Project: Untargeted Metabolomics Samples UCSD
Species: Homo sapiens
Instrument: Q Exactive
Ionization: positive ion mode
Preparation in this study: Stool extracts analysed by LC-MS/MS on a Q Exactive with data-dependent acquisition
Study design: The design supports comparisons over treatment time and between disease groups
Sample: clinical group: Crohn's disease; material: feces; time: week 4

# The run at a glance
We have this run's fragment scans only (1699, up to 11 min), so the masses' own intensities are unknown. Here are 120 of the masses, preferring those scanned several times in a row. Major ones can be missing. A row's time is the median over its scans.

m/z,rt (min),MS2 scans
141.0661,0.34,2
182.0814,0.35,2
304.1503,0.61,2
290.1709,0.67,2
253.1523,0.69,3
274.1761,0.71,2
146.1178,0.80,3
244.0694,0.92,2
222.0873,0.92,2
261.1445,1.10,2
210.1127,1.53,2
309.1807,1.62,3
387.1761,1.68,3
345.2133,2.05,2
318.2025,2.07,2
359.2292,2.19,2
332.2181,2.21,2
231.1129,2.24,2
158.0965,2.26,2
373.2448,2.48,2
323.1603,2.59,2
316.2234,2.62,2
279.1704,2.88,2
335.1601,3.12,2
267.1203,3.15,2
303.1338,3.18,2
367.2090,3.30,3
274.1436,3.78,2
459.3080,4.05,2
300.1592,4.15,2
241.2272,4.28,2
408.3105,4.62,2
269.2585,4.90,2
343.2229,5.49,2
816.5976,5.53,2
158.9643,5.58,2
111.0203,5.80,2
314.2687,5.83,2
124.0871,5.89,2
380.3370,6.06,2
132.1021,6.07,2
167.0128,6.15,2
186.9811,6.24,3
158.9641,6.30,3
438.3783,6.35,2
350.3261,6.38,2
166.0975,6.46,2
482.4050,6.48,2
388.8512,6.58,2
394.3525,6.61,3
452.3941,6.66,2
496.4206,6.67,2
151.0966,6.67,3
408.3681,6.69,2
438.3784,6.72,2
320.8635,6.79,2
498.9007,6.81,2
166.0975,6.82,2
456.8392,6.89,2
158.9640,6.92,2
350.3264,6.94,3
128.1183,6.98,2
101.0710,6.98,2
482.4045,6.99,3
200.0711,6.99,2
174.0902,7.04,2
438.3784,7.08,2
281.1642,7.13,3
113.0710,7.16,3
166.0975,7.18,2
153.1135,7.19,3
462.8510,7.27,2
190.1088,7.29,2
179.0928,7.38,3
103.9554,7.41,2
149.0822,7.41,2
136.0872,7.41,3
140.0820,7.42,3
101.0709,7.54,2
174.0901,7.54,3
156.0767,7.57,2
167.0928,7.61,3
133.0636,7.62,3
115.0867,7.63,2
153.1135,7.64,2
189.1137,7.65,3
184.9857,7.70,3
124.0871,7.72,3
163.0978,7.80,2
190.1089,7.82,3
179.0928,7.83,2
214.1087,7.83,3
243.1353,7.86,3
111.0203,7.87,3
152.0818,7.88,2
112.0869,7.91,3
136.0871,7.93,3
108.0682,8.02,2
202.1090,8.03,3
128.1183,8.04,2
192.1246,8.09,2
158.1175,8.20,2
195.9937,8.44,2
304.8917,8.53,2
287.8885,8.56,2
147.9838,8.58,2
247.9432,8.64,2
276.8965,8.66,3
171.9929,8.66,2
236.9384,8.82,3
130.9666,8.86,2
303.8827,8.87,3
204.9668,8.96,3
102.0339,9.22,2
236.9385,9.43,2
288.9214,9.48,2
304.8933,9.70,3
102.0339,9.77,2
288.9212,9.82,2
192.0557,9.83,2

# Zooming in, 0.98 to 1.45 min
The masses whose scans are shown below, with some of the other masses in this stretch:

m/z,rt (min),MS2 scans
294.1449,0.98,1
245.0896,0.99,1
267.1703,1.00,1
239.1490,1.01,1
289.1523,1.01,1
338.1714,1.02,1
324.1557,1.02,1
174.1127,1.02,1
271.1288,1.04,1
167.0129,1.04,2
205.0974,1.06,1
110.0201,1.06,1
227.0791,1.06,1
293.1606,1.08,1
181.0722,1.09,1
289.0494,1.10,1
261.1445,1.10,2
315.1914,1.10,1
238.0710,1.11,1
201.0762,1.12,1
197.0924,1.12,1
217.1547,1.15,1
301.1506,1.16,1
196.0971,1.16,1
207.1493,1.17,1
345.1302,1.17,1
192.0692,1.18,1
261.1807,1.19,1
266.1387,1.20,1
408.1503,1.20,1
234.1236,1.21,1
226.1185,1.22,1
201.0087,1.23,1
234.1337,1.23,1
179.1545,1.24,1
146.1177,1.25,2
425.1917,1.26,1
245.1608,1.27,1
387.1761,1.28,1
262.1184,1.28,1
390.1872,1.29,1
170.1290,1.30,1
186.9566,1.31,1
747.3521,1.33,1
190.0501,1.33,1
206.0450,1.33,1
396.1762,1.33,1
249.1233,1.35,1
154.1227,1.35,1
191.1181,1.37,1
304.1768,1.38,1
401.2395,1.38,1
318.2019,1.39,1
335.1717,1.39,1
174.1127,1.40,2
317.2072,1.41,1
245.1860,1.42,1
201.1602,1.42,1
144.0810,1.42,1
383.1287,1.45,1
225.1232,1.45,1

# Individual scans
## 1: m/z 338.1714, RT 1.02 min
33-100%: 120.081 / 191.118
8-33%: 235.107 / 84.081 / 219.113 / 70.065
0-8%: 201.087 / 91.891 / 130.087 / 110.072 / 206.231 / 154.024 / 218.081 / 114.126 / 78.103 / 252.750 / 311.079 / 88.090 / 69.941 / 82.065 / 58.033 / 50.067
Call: Likely formula C16H23N3O5 ([M+H]+, ion C16H24N3O5+). (p = 0.95).
Candidates for C16H23N3O5 [M+H]+, with the chance of each:
- 0.14 Ala-Phe-Thr, CC(N)C(=O)NC(Cc1ccccc1)C(=O)NC(C(=O)O)C(C)O
- 0.86 something else

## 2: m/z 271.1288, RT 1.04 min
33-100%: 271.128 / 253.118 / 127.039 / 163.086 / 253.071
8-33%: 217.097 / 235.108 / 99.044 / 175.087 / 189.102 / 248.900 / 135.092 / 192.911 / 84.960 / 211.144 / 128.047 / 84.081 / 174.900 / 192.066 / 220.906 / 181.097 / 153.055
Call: Fragments: 253.118 C12H17N2O4+, 217.097 C12H13N2O2+, 163.086 C9H11N2O+, 127.039 C6H7O3+. Likely formula C12H18N2O5 ([M+H]+, ion C12H19N2O5+). (p = 0.92).
Candidates for C12H18N2O5 [M+H]+, with the chance of each:
- 0.11 OCC(O)C=Cc1cnc(CC(O)C(O)CO)cn1
- 0.89 something else

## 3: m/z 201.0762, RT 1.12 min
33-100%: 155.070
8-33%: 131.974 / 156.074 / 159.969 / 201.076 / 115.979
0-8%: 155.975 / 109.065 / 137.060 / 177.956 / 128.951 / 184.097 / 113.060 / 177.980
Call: Likely formula C9H12O5 ([M+H]+, ion C9H13O5+). (p = 0.75)

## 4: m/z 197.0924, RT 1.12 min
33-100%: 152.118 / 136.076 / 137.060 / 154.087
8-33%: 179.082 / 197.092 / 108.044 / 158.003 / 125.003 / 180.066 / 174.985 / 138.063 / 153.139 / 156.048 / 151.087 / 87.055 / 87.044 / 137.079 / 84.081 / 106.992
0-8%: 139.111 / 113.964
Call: The ion is C9H13N2O3+. (p = 0.93).
Candidates for C9H12N2O3 [M+H]+, with the chance of each:
- 0.12 2-(3,4-dihydroxyphenyl)ethylurea, NC(=O)NCCc1ccc(O)c(O)c1 (in silico)
- 0.88 something else

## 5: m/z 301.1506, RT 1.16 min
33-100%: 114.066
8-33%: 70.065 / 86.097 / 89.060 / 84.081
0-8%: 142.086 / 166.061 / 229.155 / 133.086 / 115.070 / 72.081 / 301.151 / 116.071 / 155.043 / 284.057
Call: Likely formula C12H20N4O5 ([M+H]+, ion C12H21N4O5+). (p = 0.84)

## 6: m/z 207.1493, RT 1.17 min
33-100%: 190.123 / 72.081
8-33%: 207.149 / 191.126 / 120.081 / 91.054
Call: Fragments: 190.123 C12H16NO+, 72.081 C4H10N+. Likely formula C12H18N2O ([M+H]+, ion C12H19N2O+). (p = 0.99). Class: Benzene and substituted derivatives.
Candidates for C12H18N2O [M+H]+, with the chance of each:
- 0.22 N-(4-aminobutyl)-2-phenylacetamide, NCCCCNC(=O)Cc1ccccc1 (in silico)
- 0.78 something else

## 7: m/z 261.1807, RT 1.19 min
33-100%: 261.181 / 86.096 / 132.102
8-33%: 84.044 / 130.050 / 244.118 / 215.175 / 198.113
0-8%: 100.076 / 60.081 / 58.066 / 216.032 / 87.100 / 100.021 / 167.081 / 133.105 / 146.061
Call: The ion is C12H25N2O4+. (p = 0.96)

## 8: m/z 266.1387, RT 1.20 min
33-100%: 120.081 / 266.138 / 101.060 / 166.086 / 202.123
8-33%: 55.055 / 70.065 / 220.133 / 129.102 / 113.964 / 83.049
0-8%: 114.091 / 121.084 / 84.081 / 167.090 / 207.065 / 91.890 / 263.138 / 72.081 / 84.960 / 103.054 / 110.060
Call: The ion is C14H20NO4+. (p = 1.00)

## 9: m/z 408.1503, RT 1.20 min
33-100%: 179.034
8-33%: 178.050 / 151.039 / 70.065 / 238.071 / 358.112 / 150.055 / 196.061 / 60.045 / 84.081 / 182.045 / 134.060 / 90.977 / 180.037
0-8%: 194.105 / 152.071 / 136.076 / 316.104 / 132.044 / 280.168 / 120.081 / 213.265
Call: Likely formula C16H25NO11 ([M+H]+, ion C16H26NO11+). (p = 0.91).
Candidates for C16H25NO11 [M+H]+, with the chance of each:
- 0.06 COC1(C(=O)O)CC(O)C(NC(C)=O)C(C(OC(C)=O)C(O)COC(C)=O)O1 (in silico)
- 0.03 COC1(C(=O)O)CC(OC(C)=O)C(NC(C)=O)C(C(O)C(O)COC(C)=O)O1
- 0.03 COC(COC(C)=O)C(OC(C)=O)C1OC(O)(C(=O)O)CC(O)C1NC(C)=O (in silico)
- 0.88 something else

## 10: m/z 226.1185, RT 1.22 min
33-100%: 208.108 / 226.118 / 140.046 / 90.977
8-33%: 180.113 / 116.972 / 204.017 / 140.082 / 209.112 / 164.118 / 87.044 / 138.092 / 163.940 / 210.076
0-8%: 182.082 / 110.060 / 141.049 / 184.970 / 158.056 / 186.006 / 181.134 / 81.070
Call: Likely formula C10H15N3O3 ([M+H]+, ion C10H16N3O3+). (p = 0.79)

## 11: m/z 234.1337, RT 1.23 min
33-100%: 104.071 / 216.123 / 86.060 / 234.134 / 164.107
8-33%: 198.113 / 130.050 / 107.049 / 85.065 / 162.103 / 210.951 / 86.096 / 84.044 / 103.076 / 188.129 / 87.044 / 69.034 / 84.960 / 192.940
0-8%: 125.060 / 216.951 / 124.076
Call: Fragments: 216.123 C10H18NO4+, 104.071 C4H10NO2+, 86.060 C4H8NO+. Tentatively Hopantenic acid, CC(C)(CO)C(O)C(=O)NCCCC(=O)O or a related isomer (C10H19NO5, [M+H]+). (p = 0.61).
Candidates for C10H19NO5 [M+H]+, with the chance of each:
- 0.34 Hopantenic acid, CC(C)(CO)C(O)C(=O)NCCCC(=O)O
- 0.29 CC(CNC(=O)C(O)C(C)(C)CO)C(=O)O
- 0.03 CC(CC(=O)O)NC(=O)C(O)C(C)(C)CO
- 0.34 something else

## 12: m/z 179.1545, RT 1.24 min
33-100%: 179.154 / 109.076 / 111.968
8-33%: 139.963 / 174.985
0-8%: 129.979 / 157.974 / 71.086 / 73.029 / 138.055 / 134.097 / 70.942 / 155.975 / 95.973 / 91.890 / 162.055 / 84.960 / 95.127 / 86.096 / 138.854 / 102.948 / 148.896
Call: Peaks explained: 134.097 C9H12N+, 109.076 C6H9N2+, 86.096 C5H12N+, 71.086 C5H11+. The ion is C11H19N2+.

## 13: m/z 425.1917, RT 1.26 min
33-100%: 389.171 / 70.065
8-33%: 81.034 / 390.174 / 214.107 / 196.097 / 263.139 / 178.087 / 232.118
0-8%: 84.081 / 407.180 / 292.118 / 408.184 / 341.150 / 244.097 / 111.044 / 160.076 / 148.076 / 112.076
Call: Fragment formulas: 389.171 C20H25N2O6+, 263.139 C14H19N2O3+, 214.107 C10H16NO4+, 196.097 C10H14NO3+, 81.034 C5H5O+, 70.065 C4H8N+. Likely formula C20H28N2O8 ([M+H]+, ion C20H29N2O8+). (p = 0.97). Class: Carboxylic acids and derivatives.
Candidates for C20H28N2O8 [M+H]+, with the chance of each:
- 0.10 O=C(O)C(Cc1ccccc1)NC(=O)C1CCCN1CC(=O)C(O)C(O)C(O)CO (in silico)
- 0.09 O=C(O)C(Cc1ccccc1)NC(=O)C1CCCN1CC1(O)OC(CO)C(O)C1O (in silico)
- 0.81 something else

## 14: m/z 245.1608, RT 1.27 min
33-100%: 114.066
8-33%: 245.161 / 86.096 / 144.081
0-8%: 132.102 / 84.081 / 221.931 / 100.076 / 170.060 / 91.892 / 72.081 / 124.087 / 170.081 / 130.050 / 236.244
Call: Assigned ions: 132.102 C6H14NO2+, 114.066 C4H8N3O+, 86.096 C5H12N+, 84.081 C5H10N+. Likely formula C10H20N4O3 ([M+H]+, ion C10H21N4O3+). (p = 0.94).
Candidates for C10H20N4O3 [M+H]+, with the chance of each:
- 0.10 CCC(C)C(NC(=O)CN(C)C(=N)N)C(=O)O
- 0.10 CC(C)CC(NC(=O)CN(C)C(=N)N)C(=O)O
- 0.80 something else

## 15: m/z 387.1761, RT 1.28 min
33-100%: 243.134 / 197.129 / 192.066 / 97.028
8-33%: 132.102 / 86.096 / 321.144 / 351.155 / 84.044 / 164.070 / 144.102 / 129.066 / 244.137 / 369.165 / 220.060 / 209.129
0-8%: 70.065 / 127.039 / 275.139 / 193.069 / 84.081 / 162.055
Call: Ion formula probably C17H27N2O8+. (p = 0.64)

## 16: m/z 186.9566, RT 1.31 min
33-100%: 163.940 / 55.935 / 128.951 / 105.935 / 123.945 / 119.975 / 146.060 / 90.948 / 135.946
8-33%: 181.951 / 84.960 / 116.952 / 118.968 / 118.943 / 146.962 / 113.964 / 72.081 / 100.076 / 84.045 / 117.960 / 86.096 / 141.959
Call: Likely inorganic or metal-containing ion. (p = 0.80)

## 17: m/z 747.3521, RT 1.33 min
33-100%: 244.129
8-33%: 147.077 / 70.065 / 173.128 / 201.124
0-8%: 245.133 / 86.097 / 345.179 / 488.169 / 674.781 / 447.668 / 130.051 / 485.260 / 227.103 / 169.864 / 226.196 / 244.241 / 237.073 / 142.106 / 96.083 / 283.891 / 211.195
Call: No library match. Formula: undetermined. Fragments with one fitting formula: 173.128 C8H17N2O2+, 147.077 C5H11N2O3+, 86.097 C5H12N+, 70.065 C4H8N+.

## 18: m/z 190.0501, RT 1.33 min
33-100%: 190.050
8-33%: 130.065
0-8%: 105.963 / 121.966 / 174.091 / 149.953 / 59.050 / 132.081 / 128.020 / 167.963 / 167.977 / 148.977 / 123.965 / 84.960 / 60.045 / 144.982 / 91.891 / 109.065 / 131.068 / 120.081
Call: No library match. Ranked ion formulas (unconfirmed): C10H8NO3+, score 0.23. Fragments with one fitting formula: 130.065 C9H8N+.

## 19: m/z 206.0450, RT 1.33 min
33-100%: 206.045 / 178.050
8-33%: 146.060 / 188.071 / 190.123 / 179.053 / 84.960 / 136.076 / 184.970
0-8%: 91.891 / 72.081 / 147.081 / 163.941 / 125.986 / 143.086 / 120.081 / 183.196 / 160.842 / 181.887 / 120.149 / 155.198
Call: Probably not a sample metabolite as such: calcium adduct ion, CaC5H11N4ONa+. (p = 0.52)

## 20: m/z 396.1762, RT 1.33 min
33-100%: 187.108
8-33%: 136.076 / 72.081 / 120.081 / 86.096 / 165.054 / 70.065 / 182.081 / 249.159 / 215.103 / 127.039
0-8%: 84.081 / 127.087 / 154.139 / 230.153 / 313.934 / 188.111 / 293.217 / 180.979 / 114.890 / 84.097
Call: Tentatively Asp-Val-Tyr, CC(C)C(NC(=O)C(N)CC(=O)O)C(=O)NC(Cc1ccc(O)cc1)C(=O)O or a related isomer (C18H25N3O7, [M+H]+). (p = 0.58)

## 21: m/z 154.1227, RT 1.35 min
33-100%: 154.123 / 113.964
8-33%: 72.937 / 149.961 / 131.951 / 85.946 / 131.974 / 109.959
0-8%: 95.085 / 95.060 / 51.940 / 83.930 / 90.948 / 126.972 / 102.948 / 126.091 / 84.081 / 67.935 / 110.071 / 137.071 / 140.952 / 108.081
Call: Likely inorganic or metal-containing ion. (p = 0.80)

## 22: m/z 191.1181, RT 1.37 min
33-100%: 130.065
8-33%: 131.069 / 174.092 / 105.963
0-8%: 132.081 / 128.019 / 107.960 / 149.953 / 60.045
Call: [M+H]+ of C11H14N2O, probably Tryptophanol, NC(CO)Cc1c[nH]c2ccccc12. (p = 0.72).
Candidates for C11H14N2O [M+H]+, with the chance of each:
- 0.72 Tryptophanol, NC(CO)Cc1c[nH]c2ccccc12
- 0.28 something else

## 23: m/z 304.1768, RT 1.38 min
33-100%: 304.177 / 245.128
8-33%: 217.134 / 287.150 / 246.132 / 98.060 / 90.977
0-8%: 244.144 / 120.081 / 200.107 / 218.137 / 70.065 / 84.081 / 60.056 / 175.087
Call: Assigned ions: 287.150 C15H19N4O2+, 245.128 C14H17N2O2+, 244.144 C14H18N3O+, 217.134 C13H17N2O+, 120.081 C8H10N+, 98.060 C5H8NO+. Tentatively N=C(N)NCCCC1NC(=O)C(Cc2ccccc2)NC1=O or a related isomer (C15H21N5O2, [M+H]+). (p = 0.52).
Candidates for C15H21N5O2 [M+H]+, with the chance of each:
- 0.44 N=C(N)NCCCC1NC(=O)C(Cc2ccccc2)NC1=O
- 0.56 something else

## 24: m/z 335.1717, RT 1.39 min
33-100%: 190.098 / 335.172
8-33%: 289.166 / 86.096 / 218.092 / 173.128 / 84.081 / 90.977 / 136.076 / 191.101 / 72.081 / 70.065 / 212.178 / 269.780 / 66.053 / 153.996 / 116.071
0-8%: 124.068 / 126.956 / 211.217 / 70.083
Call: Likely formula C16H22N4O4 ([M+H]+, ion C16H23N4O4+). (p = 0.74)

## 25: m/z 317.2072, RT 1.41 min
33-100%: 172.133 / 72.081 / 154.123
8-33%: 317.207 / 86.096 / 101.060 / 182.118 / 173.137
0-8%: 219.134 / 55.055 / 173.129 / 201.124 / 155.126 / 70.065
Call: Likely formula C15H28N2O5 ([M+H]+, ion C15H29N2O5+). (p = 0.96).
Candidates for C15H28N2O5 [M+H]+, with the chance of each:
- 0.12 CCC(O)CC(=O)NC(C(=O)NC(C(=O)O)C(C)C)C(C)C (in silico)
- 0.88 something else

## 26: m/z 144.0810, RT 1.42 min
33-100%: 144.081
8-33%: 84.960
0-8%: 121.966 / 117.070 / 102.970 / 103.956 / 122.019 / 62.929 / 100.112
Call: Ion formula probably C10H10N+.

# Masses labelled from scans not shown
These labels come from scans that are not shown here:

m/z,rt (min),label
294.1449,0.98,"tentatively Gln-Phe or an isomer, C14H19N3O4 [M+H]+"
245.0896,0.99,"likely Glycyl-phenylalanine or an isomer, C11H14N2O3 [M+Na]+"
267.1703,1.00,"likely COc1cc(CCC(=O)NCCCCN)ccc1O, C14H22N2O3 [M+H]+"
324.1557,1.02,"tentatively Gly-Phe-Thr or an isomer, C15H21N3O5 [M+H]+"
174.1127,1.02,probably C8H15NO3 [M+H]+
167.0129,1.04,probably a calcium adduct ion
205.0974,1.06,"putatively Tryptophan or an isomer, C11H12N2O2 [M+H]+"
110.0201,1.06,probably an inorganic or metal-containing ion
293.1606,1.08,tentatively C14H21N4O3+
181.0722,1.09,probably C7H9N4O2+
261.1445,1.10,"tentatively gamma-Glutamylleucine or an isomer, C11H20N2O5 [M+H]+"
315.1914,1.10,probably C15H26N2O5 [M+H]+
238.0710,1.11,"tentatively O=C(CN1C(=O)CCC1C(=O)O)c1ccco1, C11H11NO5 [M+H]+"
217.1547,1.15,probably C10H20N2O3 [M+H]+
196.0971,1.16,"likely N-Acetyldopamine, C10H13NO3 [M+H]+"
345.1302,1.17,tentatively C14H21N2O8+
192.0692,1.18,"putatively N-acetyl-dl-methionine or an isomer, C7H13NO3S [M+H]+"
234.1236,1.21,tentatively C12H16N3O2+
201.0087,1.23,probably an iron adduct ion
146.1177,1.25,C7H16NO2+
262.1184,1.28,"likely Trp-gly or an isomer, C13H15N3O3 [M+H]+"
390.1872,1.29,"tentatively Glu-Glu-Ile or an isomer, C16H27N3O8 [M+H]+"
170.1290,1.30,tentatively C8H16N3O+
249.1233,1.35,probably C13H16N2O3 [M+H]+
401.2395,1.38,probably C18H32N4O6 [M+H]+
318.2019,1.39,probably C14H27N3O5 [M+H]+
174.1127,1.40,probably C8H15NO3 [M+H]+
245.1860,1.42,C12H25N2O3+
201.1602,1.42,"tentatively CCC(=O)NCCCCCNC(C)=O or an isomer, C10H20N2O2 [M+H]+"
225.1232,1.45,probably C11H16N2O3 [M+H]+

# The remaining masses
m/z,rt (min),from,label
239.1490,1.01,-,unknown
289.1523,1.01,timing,probably [M+Na]+ of the molecule that gives 267.1703 (likely COc1cc(CCC(=O)NCCCCN)ccc1O)
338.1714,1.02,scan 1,probably C16H23N3O5 [M+H]+
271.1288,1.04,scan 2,probably C12H18N2O5 [M+H]+
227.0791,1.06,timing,probably [M+Na]+ of the molecule that gives 205.0974 (putatively Tryptophan or an isomer)
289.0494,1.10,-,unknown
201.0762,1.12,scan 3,probably C9H12O5 [M+H]+
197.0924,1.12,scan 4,C9H13N2O3+
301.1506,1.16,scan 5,probably C12H20N4O5 [M+H]+
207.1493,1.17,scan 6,probably C12H18N2O [M+H]+
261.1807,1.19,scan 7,C12H25N2O4+
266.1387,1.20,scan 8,C14H20NO4+
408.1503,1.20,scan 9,probably C16H25NO11 [M+H]+
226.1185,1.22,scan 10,probably C10H15N3O3 [M+H]+
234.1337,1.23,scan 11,"tentatively Hopantenic acid or an isomer, C10H19NO5 [M+H]+"
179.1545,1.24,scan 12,probably C11H19N2+
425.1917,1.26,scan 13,probably C20H28N2O8 [M+H]+
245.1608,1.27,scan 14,probably C10H20N4O3 [M+H]+
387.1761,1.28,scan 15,tentatively C17H27N2O8+
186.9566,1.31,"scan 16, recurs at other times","probably an inorganic or metal-containing ion (perhaps background, or a peak's tail)"
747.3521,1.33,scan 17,unknown
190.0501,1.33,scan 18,unknown
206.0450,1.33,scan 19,probably a calcium adduct ion
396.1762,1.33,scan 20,"tentatively Asp-Val-Tyr or an isomer, C18H25N3O7 [M+H]+"
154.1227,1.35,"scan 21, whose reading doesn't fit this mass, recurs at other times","unknown (perhaps background, or a peak's tail)"
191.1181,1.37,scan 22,"likely Tryptophanol, C11H14N2O [M+H]+"
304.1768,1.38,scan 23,"tentatively N=C(N)NCCCC1NC(=O)C(Cc2ccccc2)NC1=O or an isomer, C15H21N5O2 [M+H]+"
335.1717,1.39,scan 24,probably C16H22N4O4 [M+H]+
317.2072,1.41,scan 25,probably C15H28N2O5 [M+H]+
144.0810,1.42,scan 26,tentatively C10H10N+
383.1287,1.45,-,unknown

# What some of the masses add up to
- At 1.00 min, 2 masses probably come from one molecule, likely COc1cc(CCC(=O)NCCCCN)ccc1O (C14H22N2O3): 267.1703 [M+H]+ and 289.1523 [M+Na]+.
- At 1.06 min, 2 masses probably come from one molecule, putatively Tryptophan or an isomer (C11H12N2O2): 205.0974 [M+H]+ and 227.0791 [M+Na]+.